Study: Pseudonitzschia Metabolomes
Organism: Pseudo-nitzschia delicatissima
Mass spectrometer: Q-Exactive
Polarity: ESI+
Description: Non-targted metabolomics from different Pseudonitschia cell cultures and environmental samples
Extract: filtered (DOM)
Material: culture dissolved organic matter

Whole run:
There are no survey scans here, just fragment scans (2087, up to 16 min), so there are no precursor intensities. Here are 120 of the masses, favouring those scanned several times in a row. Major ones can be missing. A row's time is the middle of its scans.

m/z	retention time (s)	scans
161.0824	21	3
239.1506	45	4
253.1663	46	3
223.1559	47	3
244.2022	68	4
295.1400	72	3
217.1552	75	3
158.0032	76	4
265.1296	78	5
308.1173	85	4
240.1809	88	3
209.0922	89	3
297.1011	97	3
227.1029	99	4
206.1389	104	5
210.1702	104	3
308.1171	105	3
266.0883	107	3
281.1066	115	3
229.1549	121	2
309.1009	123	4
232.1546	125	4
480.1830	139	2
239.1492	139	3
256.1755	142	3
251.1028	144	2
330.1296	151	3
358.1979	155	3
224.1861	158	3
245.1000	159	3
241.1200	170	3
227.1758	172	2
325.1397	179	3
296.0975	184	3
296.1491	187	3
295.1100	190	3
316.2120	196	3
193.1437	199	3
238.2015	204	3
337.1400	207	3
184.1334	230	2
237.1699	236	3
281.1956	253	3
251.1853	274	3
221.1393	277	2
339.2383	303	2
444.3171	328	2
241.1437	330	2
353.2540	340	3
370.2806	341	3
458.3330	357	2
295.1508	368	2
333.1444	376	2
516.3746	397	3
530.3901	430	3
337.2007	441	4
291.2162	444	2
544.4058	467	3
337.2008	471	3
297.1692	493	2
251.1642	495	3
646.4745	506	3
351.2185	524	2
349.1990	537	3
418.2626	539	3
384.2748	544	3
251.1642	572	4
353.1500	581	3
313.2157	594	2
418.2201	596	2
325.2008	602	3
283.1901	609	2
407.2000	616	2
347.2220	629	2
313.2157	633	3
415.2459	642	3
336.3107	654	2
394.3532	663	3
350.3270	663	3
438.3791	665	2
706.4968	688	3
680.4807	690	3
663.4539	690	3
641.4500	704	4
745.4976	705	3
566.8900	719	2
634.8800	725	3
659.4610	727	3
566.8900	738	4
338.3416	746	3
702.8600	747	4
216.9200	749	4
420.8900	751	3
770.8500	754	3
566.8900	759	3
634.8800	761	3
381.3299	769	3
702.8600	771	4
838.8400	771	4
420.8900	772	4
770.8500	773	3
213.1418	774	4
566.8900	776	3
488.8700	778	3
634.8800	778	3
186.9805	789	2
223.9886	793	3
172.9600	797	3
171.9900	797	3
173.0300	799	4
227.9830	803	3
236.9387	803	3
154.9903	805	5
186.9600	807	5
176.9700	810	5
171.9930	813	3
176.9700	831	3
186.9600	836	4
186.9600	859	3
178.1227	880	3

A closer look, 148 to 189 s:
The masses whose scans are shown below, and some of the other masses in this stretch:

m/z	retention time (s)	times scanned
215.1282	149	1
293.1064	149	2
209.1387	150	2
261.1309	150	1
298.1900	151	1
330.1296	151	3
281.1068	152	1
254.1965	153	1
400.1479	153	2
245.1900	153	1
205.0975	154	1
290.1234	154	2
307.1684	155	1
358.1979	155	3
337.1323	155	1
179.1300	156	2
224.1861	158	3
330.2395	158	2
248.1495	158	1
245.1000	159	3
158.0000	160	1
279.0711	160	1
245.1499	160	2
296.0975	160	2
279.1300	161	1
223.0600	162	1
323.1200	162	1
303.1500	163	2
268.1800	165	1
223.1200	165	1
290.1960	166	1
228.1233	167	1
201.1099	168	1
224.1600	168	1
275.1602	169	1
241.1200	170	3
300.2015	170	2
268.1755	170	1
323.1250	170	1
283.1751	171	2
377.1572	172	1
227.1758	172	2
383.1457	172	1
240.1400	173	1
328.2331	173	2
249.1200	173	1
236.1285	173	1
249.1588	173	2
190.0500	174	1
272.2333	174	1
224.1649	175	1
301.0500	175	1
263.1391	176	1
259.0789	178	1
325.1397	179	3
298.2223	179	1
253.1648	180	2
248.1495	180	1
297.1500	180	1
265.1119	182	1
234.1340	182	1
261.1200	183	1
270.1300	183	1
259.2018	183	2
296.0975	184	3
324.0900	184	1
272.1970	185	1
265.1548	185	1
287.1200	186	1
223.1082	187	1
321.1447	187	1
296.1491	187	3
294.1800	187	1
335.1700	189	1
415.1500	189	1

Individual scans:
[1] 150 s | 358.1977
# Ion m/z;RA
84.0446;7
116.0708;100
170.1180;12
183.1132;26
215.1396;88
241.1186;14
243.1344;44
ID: Likely formula C16H27N3O6 ([M+H]+, ion C16H28N3O6+).
Peak formulas, by exact mass: m/z 243.1344 C11H19N2O4+; m/z 241.1186 C11H17N2O4+; m/z 215.1396 C10H19N2O3+; m/z 183.1132 C9H15N2O2+; m/z 170.1180 C9H16NO2+; m/z 116.0708 C5H10NO2+; m/z 84.0446 C4H6NO+
Candidates for C16H27N3O6 [M+H]+, with the chance of each: 12% COC(=O)CCC(N)C(=O)NC(C(=O)N1CCCC1C(=O)O)C(C)C (in silico); 88% other

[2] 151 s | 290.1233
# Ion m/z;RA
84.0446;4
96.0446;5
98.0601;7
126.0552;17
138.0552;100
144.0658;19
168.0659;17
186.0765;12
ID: Ion formula C12H20NO7+; adduct and structure open. Likely class: Organooxygen compounds.
Peak formulas, by exact mass: m/z 186.0765 C8H12NO4+; m/z 168.0659 C8H10NO3+; m/z 144.0658 C6H10NO3+; m/z 138.0552 C7H8NO2+; m/z 126.0552 C6H8NO2+; m/z 98.0601 C5H8NO+; m/z 96.0446 C5H6NO+; m/z 84.0446 C4H6NO+

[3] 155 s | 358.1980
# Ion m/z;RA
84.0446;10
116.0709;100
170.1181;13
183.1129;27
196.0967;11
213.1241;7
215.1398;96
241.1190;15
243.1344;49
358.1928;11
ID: Likely formula C16H27N3O6 ([M+H]+, ion C16H28N3O6+). Likely class: Carboxylic acids and derivatives.
Peak formulas, by exact mass: m/z 243.1344 C11H19N2O4+; m/z 241.1190 C11H17N2O4+; m/z 215.1398 C10H19N2O3+; m/z 213.1241 C10H17N2O3+; m/z 196.0967 C10H14NO3+; m/z 183.1129 C9H15N2O2+; m/z 170.1181 C9H16NO2+; m/z 116.0709 C5H10NO2+; m/z 84.0446 C4H6NO+
Candidates for C16H27N3O6 [M+H]+, with the chance of each: 12% COC(=O)CCC(N)C(=O)NC(C(=O)N1CCCC1C(=O)O)C(C)C (in silico); 88% other

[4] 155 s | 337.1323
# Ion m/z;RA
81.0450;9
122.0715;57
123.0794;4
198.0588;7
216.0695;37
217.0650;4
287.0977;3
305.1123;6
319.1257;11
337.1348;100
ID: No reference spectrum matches. Formula: undetermined. Small ions: 122.0715 C6H8N3+, 81.0450 C4H5N2+.

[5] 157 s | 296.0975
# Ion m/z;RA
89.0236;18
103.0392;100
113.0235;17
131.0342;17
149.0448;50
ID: Likely formula C10H14O9 ([M+NH4]+, ion C10H18NO9+).
Peak formulas, by exact mass: m/z 149.0448 C5H9O5+; m/z 131.0342 C5H7O4+; m/z 113.0235 C5H5O3+; m/z 103.0392 C4H7O3+; m/z 89.0236 C3H5O3+

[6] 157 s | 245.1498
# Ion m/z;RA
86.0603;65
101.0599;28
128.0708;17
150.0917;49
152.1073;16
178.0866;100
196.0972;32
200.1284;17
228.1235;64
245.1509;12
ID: Ion formula C11H21N2O4+; adduct and structure open.
Peak formulas, by exact mass: m/z 245.1509 precursor; m/z 228.1235 C11H18NO4+ (loss of NH3); m/z 200.1284 C10H18NO3+ (loss of CH3NO); m/z 196.0972 C10H14NO3+; m/z 178.0866 C10H12NO2+; m/z 152.1073 C9H14NO+ (loss of C2H7NO3); m/z 150.0917 C9H12NO+; m/z 128.0708 C6H10NO2+; m/z 101.0599 C5H9O2+; m/z 86.0603 C4H8NO+

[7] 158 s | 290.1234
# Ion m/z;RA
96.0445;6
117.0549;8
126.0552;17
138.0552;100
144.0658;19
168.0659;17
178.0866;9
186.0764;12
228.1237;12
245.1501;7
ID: Tentative composition C12H20NO7+.
Peak formulas, by exact mass: m/z 228.1237 C11H18NO4+ (loss of CH2O3); m/z 186.0764 C8H12NO4+; m/z 178.0866 C10H12NO2+; m/z 168.0659 C8H10NO3+; m/z 144.0658 C6H10NO3+; m/z 138.0552 C7H8NO2+; m/z 126.0552 C6H8NO2+; m/z 117.0549 C5H9O3+; m/z 96.0445 C5H6NO+

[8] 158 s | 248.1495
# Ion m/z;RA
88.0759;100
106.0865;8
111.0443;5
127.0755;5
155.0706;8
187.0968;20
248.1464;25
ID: Likely formula C11H21NO5 ([M+H]+, ion C11H22NO5+).
Peak formulas, by exact mass: m/z 187.0968 C9H15O4+ (loss of C2H7NO); m/z 155.0706 C8H11O3+; m/z 127.0755 C7H11O2+; m/z 111.0443 C6H7O2+; m/z 106.0865 C4H12NO2+; m/z 88.0759 C4H10NO+
Candidates for C11H21NO5 [M+H]+, with the chance of each: 19% O=C(O)CCCCCC(=O)OCCNCCO (in silico); 7% 7-[bis(2-hydroxyethyl)amino]-7-oxoheptanoic acid, O=C(O)CCCCCC(=O)N(CCO)CCO; 74% other

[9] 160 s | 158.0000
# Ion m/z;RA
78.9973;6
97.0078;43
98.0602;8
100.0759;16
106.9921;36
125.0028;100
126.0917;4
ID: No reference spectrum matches. Formula: undetermined.

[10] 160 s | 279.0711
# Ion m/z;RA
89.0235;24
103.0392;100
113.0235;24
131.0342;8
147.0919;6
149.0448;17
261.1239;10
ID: Comes out with scan 5, and together they fit one molecule, C10H14O9, as [M+NH4]+ there and [M+H]+ here. That would make the ion C10H15O9+.
Peak formulas, by exact mass: m/z 149.0448 C5H9O5+; m/z 131.0342 C5H7O4+; m/z 113.0235 C5H5O3+; m/z 103.0392 C4H7O3+; m/z 89.0235 C3H5O3+

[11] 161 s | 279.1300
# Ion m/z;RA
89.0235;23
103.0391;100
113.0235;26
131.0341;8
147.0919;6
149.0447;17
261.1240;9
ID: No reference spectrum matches. Tentative formulas, best first: C9H19N4O6+, score 0.76. Top candidate: [M+H]+ of C9H18N4O6. Assuming C9H19N4O6+: assigned ions: 149.0447 C5H9O5+, 131.0341 C5H7O4+, 113.0235 C5H5O3+, 103.0391 C4H7O3+, 89.0235 C3H5O3+.

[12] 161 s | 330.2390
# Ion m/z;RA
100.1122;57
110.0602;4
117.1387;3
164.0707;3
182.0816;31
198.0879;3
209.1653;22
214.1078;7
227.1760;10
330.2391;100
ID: Likely formula C16H31N3O4 ([M+H]+, ion C16H32N3O4+). Likely class: Carboxylic acids and derivatives.
Peak formulas, by exact mass: m/z 330.2391 precursor; m/z 227.1760 C12H23N2O2+; m/z 214.1078 C10H16NO4+; m/z 209.1653 C12H21N2O+; m/z 164.0707 C9H10NO2+; m/z 117.1387 C6H17N2+; m/z 110.0602 C6H8NO+; m/z 100.1122 C6H14N+

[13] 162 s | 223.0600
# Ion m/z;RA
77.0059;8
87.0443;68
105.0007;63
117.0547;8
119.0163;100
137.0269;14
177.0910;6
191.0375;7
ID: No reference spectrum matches. Formula: undetermined. Small ions: 117.0547 C5H9O3+, 87.0443 C4H7O2+.

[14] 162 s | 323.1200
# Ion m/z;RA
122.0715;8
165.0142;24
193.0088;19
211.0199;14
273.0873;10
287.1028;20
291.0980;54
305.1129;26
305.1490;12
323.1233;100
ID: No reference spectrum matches. Formula: undetermined. Small ions: 122.0715 C6H8N3+.

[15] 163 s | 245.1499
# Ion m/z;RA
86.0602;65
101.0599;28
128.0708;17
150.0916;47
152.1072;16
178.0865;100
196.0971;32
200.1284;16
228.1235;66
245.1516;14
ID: Ion formula C11H21N2O4+; adduct and structure open.
Peak formulas, by exact mass: m/z 245.1516 precursor; m/z 228.1235 C11H18NO4+ (loss of NH3); m/z 200.1284 C10H18NO3+ (loss of CH3NO); m/z 196.0971 C10H14NO3+; m/z 178.0865 C10H12NO2+; m/z 152.1072 C9H14NO+ (loss of C2H7NO3); m/z 150.0916 C9H12NO+; m/z 128.0708 C6H10NO2+; m/z 101.0599 C5H9O2+; m/z 86.0602 C4H8NO+

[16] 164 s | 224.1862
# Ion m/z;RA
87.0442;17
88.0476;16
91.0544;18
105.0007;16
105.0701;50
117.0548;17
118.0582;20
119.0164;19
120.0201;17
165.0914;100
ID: Tentative composition C10H26NO4+. This spectrum alone may not be enough to confirm it.

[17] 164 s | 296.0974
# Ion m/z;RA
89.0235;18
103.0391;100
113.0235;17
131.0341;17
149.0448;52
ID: Likely formula C10H14O9 ([M+NH4]+, ion C10H18NO9+).
Peak formulas, by exact mass: m/z 149.0448 C5H9O5+; m/z 131.0341 C5H7O4+; m/z 113.0235 C5H5O3+; m/z 103.0391 C4H7O3+; m/z 89.0235 C3H5O3+

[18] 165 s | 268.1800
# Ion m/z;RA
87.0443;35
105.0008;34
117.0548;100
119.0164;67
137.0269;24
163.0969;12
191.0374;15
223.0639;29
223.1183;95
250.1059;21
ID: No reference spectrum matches. Formula: undetermined.

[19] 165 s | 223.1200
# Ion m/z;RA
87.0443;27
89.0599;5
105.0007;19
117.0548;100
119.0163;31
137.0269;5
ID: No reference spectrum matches. Formula: undetermined. Small ions: 89.0599 C4H9O2+, 87.0443 C4H7O2+.

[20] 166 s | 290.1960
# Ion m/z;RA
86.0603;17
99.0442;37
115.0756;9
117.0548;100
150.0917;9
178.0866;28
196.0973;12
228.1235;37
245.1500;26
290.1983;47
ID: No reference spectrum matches. Tentative formulas, best first: C14H28NO5+, score 0.36. Small ions: 117.0548 C5H9O3+, 115.0756 C6H11O2+, 99.0442 C5H7O2+, 86.0603 C4H8NO+.

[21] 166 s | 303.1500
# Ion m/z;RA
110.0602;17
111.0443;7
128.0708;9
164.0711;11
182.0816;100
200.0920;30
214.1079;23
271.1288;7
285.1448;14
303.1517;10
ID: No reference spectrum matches. Formula: undetermined. Small ions: 128.0708 C6H10NO2+, 110.0602 C6H8NO+.

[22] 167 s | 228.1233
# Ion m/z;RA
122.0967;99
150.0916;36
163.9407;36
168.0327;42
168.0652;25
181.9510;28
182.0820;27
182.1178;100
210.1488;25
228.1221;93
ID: Likely formula C11H17NO4 ([M+H]+, ion C11H18NO4+).
Peak formulas, by exact mass: m/z 228.1221 precursor; m/z 182.1178 C10H16NO2+ (loss of CH2O2); m/z 182.0820 C9H12NO3+ (loss of C2H6O); m/z 168.0652 C8H10NO3+ (loss of C3H8O); m/z 150.0916 C9H12NO+ (loss of C2H6O3); m/z 122.0967 C8H12N+

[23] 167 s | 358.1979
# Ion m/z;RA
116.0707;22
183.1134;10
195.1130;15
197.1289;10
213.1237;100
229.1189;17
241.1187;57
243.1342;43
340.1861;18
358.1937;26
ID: Ion C16H28N3O6+; neutral C16H27N3O6, RDBE 5; structure open.
Peak formulas, by exact mass: m/z 358.1937 precursor; m/z 340.1861 C16H26N3O5+ (loss of H2O); m/z 243.1342 C11H19N2O4+; m/z 241.1187 C11H17N2O4+; m/z 229.1189 C10H17N2O4+; m/z 213.1237 C10H17N2O3+; m/z 197.1289 C10H17N2O2+; m/z 195.1130 C10H15N2O2+; m/z 183.1134 C9H15N2O2+; m/z 116.0707 C5H10NO2+

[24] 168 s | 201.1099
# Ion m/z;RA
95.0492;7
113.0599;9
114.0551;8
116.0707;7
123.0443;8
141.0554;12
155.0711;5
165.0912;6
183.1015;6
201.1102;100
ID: Ion formula C8H18NaO4+; adduct and structure open. This ion alone may not settle the call.

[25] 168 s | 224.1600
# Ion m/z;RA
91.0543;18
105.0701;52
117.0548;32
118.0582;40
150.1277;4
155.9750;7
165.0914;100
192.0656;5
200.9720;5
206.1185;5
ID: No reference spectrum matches. Formula: undetermined.

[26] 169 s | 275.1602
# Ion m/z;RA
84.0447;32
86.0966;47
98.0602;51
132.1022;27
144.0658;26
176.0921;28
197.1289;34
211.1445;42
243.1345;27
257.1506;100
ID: Likely formula C12H22N2O5 ([M+H]+, ion C12H23N2O5+). Likely class: Carboxylic acids and derivatives.
Peak formulas, by exact mass: m/z 257.1506 C12H21N2O4+ (loss of H2O); m/z 243.1345 C11H19N2O4+ (loss of CH4O); m/z 211.1445 C11H19N2O2+ (loss of CH2O2 + H2O); m/z 197.1289 C10H17N2O2+ (loss of C2H6O3); m/z 176.0921 C7H14NO4+ (loss of C5H9NO); m/z 144.0658 C6H10NO3+; m/z 132.1022 C6H14NO2+; m/z 98.0602 C5H8NO+; m/z 86.0966 C5H12N+; m/z 84.0447 C4H6NO+

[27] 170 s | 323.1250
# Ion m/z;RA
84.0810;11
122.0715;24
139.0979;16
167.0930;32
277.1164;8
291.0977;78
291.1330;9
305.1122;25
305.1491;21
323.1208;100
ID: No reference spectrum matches. Formula: undetermined. Small ions: 167.0930 C7H11N4O+, 139.0979 C6H11N4+, 122.0715 C6H8N3+, 84.0810 C5H10N+.

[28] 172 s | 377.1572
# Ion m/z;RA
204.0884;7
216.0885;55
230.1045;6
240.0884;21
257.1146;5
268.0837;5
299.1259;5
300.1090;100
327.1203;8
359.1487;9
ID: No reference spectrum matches. Formula: undetermined.

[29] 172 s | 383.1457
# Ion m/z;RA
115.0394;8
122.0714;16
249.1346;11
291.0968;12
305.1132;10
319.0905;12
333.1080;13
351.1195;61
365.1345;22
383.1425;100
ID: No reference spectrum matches. Formula: undetermined. Precursor loses H2O to 365.1345, CH4O to 351.1195. Small ions: 122.0714 C6H8N3+, 115.0394 C5H7O3+.

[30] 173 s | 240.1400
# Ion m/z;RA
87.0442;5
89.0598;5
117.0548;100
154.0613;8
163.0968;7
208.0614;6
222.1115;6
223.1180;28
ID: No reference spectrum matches. Formula: undetermined.

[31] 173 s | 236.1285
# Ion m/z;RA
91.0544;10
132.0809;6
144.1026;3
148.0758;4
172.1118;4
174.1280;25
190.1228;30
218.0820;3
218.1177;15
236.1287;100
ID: Likely formula C13H17NO3 ([M+H]+, ion C13H18NO3+).
Peak formulas, by exact mass: m/z 236.1287 precursor; m/z 218.1177 C13H16NO2+ (loss of H2O); m/z 190.1228 C12H16NO+ (loss of CH2O2); m/z 174.1280 C12H16N+ (loss of CH2O3); m/z 172.1118 C12H14N+ (loss of CH2O2 + H2O); m/z 148.0758 C9H10NO+ (loss of C4H8O2); m/z 144.1026 C7H14NO2+ (loss of C6H4O); m/z 132.0809 C9H10N+; m/z 91.0544 C7H7+

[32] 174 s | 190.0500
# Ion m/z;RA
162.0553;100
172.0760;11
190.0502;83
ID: Tentatively Kynurenic acid, O=C(O)c1cc(=O)c2ccccc2[nH]1 (C10H7NO3, [M+H]+).
Peak formulas, by exact mass: m/z 190.0502 precursor; m/z 162.0553 C9H8NO2+ (loss of CO)
Candidates for C10H7NO3 [M+H]+, with the chance of each: 60% Kynurenic acid, O=C(O)c1cc(=O)c2ccccc2[nH]1; 5% 8-hydroxy-2-quinolinecarboxylic acid, O=C(O)c1ccc2cccc(O)c2n1; 35% other

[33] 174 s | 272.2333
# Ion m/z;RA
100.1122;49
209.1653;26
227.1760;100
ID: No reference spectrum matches. Tentative formulas, best first: C14H30N3O2+, score 0.77. Top candidate: [M+H]+ of C14H29N3O2. Assuming C14H30N3O2+: fragment formulas: 227.1760 C12H23N2O2+, 209.1653 C12H21N2O+, 100.1122 C6H14N+. Precursor loses C2H7N to 227.1760.

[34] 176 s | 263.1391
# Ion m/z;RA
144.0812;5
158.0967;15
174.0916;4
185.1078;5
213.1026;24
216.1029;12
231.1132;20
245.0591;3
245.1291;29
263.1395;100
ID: Likely formula C14H18N2O3 ([M+H]+, ion C14H19N2O3+).
Peak formulas, by exact mass: m/z 263.1395 precursor; m/z 245.1291 C14H17N2O2+ (loss of H2O); m/z 231.1132 C13H15N2O2+ (loss of CH4O); m/z 216.1029 C13H14NO2+ (loss of CH5NO); m/z 213.1026 C13H13N2O+; m/z 185.1078 C12H13N2+ (loss of C2H6O3); m/z 174.0916 C11H12NO+ (loss of C3H7NO2); m/z 158.0967 C11H12N+; m/z 144.0812 C10H10N+

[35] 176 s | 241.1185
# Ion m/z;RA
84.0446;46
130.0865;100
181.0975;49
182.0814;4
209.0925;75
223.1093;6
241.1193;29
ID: Ion formula C11H17N2O4+; adduct and structure open. Likely class: Carboxylic acids and derivatives.
Peak formulas, by exact mass: m/z 241.1193 precursor; m/z 209.0925 C10H13N2O3+ (loss of CH4O); m/z 182.0814 C9H12NO3+ (loss of C2H5NO); m/z 181.0975 C9H13N2O2+ (loss of C2H4O2); m/z 130.0865 C6H12NO2+; m/z 84.0446 C4H6NO+
Candidates for C11H16N2O4 [M+H]+, with the chance of each: 13% COC(=O)C1CCCN1C(=O)C1CCC(=O)N1 (in silico); 87% other

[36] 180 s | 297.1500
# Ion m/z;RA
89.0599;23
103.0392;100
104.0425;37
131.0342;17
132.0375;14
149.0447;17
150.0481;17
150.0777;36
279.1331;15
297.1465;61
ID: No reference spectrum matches. Formula: undetermined. Small ions: 150.0777 C6H8N5+, 149.0447 C5H9O5+, 103.0392 C4H7O3+, 89.0599 C4H9O2+. Commonly read as 89.0599 (polyethylene glycol unit), though other structures fit.

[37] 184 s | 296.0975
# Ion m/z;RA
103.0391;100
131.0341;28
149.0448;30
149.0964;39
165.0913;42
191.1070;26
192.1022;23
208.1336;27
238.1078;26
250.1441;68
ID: Ion formula C10H18NO9+; adduct and structure open. A better scan would help confirm this.

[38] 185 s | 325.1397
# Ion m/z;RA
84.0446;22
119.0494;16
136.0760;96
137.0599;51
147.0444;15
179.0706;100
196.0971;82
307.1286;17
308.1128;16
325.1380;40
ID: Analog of Glutamyltyrosine (NC(CCC(=O)NC(Cc1ccc(O)cc1)C(=O)O)C(=O)O); mass difference +14.0157, +CH2. That gives C15H20N2O6 ([M+H]+). Reads as one more CH2 (methylated form or homolog). Treat the relationship as a lead only.
Peak formulas, by exact mass: m/z 325.1380 precursor; m/z 308.1128 C15H18NO6+ (loss of NH3); m/z 307.1286 C15H19N2O5+ (loss of H2O); m/z 196.0971 C10H14NO3+; m/z 179.0706 C10H11O3+; m/z 147.0444 C9H7O2+; m/z 137.0599 C8H9O2+; m/z 136.0760 C8H10NO+; m/z 119.0494 C8H7O+; m/z 84.0446 C4H6NO+

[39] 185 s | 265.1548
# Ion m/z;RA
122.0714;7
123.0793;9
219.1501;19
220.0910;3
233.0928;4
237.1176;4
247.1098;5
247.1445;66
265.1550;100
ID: Likely formula C14H20N2O3 ([M+H]+, ion C14H21N2O3+).
Peak formulas, by exact mass: m/z 265.1550 precursor; m/z 247.1445 C14H19N2O2+ (loss of H2O); m/z 219.1501 C13H19N2O+ (loss of CH2O2)

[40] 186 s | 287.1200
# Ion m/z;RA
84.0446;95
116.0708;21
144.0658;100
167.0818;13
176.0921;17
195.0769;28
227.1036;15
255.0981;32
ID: Possibly a dimer of the ion at 144.0658. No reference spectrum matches. Formula: undetermined. Small ions: 144.0658 C6H10NO3+, 116.0708 C5H10NO2+, 84.0446 C4H6NO+. Commonly read as 84.0446 (glutamate or glutamine fragment), though other structures fit.

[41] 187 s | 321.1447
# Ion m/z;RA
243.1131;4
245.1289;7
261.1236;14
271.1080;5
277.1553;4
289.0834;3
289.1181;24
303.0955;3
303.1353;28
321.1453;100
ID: Ion formula C16H21N2O5+; adduct and structure open.
Peak formulas, by exact mass: m/z 321.1453 precursor; m/z 303.1353 C16H19N2O4+ (loss of H2O); m/z 289.1181 C15H17N2O4+ (loss of CH4O); m/z 277.1553 C15H21N2O3+ (loss of CO2); m/z 271.1080 C15H15N2O3+; m/z 261.1236 C14H17N2O3+ (loss of C2H4O2); m/z 245.1289 C14H17N2O2+ (loss of C2H4O3); m/z 243.1131 C14H15N2O2+ (loss of C2H6O3)

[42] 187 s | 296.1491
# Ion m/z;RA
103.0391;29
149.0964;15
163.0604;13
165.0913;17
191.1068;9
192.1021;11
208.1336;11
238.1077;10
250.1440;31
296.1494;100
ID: Likely formula C15H21NO5 ([M+H]+, ion C15H22NO5+).
Peak formulas, by exact mass: m/z 296.1494 precursor; m/z 250.1440 C14H20NO3+ (loss of CH2O2); m/z 238.1077 C12H16NO4+ (loss of C3H6O); m/z 208.1336 C12H18NO2+ (loss of C3H4O3); m/z 192.1021 C11H14NO2+; m/z 191.1068 C12H15O2+; m/z 165.0913 C10H13O2+; m/z 163.0604 C6H11O5+; m/z 149.0964 C10H13O+; m/z 103.0391 C4H7O3+

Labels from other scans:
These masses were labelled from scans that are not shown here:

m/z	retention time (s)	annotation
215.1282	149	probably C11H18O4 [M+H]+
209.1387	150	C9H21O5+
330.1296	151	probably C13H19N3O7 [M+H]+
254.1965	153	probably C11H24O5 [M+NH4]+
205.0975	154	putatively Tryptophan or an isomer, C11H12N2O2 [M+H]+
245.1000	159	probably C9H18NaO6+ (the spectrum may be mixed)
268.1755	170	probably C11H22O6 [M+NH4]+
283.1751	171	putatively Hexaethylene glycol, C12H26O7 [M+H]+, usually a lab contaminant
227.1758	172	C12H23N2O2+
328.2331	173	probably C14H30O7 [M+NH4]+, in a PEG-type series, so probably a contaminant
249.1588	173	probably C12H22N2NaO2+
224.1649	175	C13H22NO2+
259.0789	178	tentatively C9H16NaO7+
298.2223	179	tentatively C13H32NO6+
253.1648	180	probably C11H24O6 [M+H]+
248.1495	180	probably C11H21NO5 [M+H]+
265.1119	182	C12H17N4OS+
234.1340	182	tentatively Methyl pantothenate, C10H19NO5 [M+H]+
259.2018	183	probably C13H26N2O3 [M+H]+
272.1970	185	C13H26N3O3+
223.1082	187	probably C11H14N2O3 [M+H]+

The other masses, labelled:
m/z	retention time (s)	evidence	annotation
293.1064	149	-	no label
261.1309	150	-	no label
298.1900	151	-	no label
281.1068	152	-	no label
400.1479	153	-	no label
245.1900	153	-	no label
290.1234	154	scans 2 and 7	C12H20NO7+
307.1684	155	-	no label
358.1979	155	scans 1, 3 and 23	probably C16H27N3O6 [M+H]+
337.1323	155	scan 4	no label
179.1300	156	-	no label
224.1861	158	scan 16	tentatively C10H26NO4+
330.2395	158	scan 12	probably C16H31N3O4 [M+H]+
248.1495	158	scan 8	probably C11H21NO5 [M+H]+
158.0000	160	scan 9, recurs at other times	no label (perhaps background, or a peak's tail)
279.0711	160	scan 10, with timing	probably [M+H]+ of the molecule that gives 296.0975 (C10H14O9)
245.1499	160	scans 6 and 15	C11H21N2O4+
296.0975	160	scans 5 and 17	probably C10H14O9 [M+NH4]+
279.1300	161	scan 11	no label
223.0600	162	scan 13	no label
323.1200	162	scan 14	no label
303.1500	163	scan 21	no label
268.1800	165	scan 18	no label
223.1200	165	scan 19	no label
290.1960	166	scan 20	no label
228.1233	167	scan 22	probably C11H17NO4 [M+H]+
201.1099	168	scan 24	probably C8H18NaO4+
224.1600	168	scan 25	no label
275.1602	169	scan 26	probably C12H22N2O5 [M+H]+
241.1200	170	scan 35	C11H17N2O4+
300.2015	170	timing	probably [M+NH4]+ of the molecule that gives 283.1751 (putatively Hexaethylene glycol), usually a lab contaminant
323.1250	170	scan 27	no label
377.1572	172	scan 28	no label
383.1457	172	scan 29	no label
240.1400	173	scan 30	no label
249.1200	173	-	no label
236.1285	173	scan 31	probably C13H17NO3 [M+H]+
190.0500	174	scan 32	tentatively Kynurenic acid, C10H7NO3 [M+H]+
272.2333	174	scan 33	no label
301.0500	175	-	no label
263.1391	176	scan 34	probably C14H18N2O3 [M+H]+
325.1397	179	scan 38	probably C15H20N2O6 [M+H]+
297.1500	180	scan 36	no label
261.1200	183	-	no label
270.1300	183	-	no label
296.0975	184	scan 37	probably C10H18NO9+
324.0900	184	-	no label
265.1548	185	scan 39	probably C14H20N2O3 [M+H]+
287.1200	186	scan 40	no label
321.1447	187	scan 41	C16H21N2O5+
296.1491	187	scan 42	probably C15H21NO5 [M+H]+
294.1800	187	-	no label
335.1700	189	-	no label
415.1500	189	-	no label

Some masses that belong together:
- At 160 s, 2 masses probably come from one molecule, C10H14O9: 296.0975 [M+NH4]+ and 279.0711 [M+H]+.
- At 171 s, 2 masses probably come from one molecule, putatively Hexaethylene glycol (C12H26O7), usually a lab contaminant: 283.1751 [M+H]+ and 300.2015 [M+NH4]+.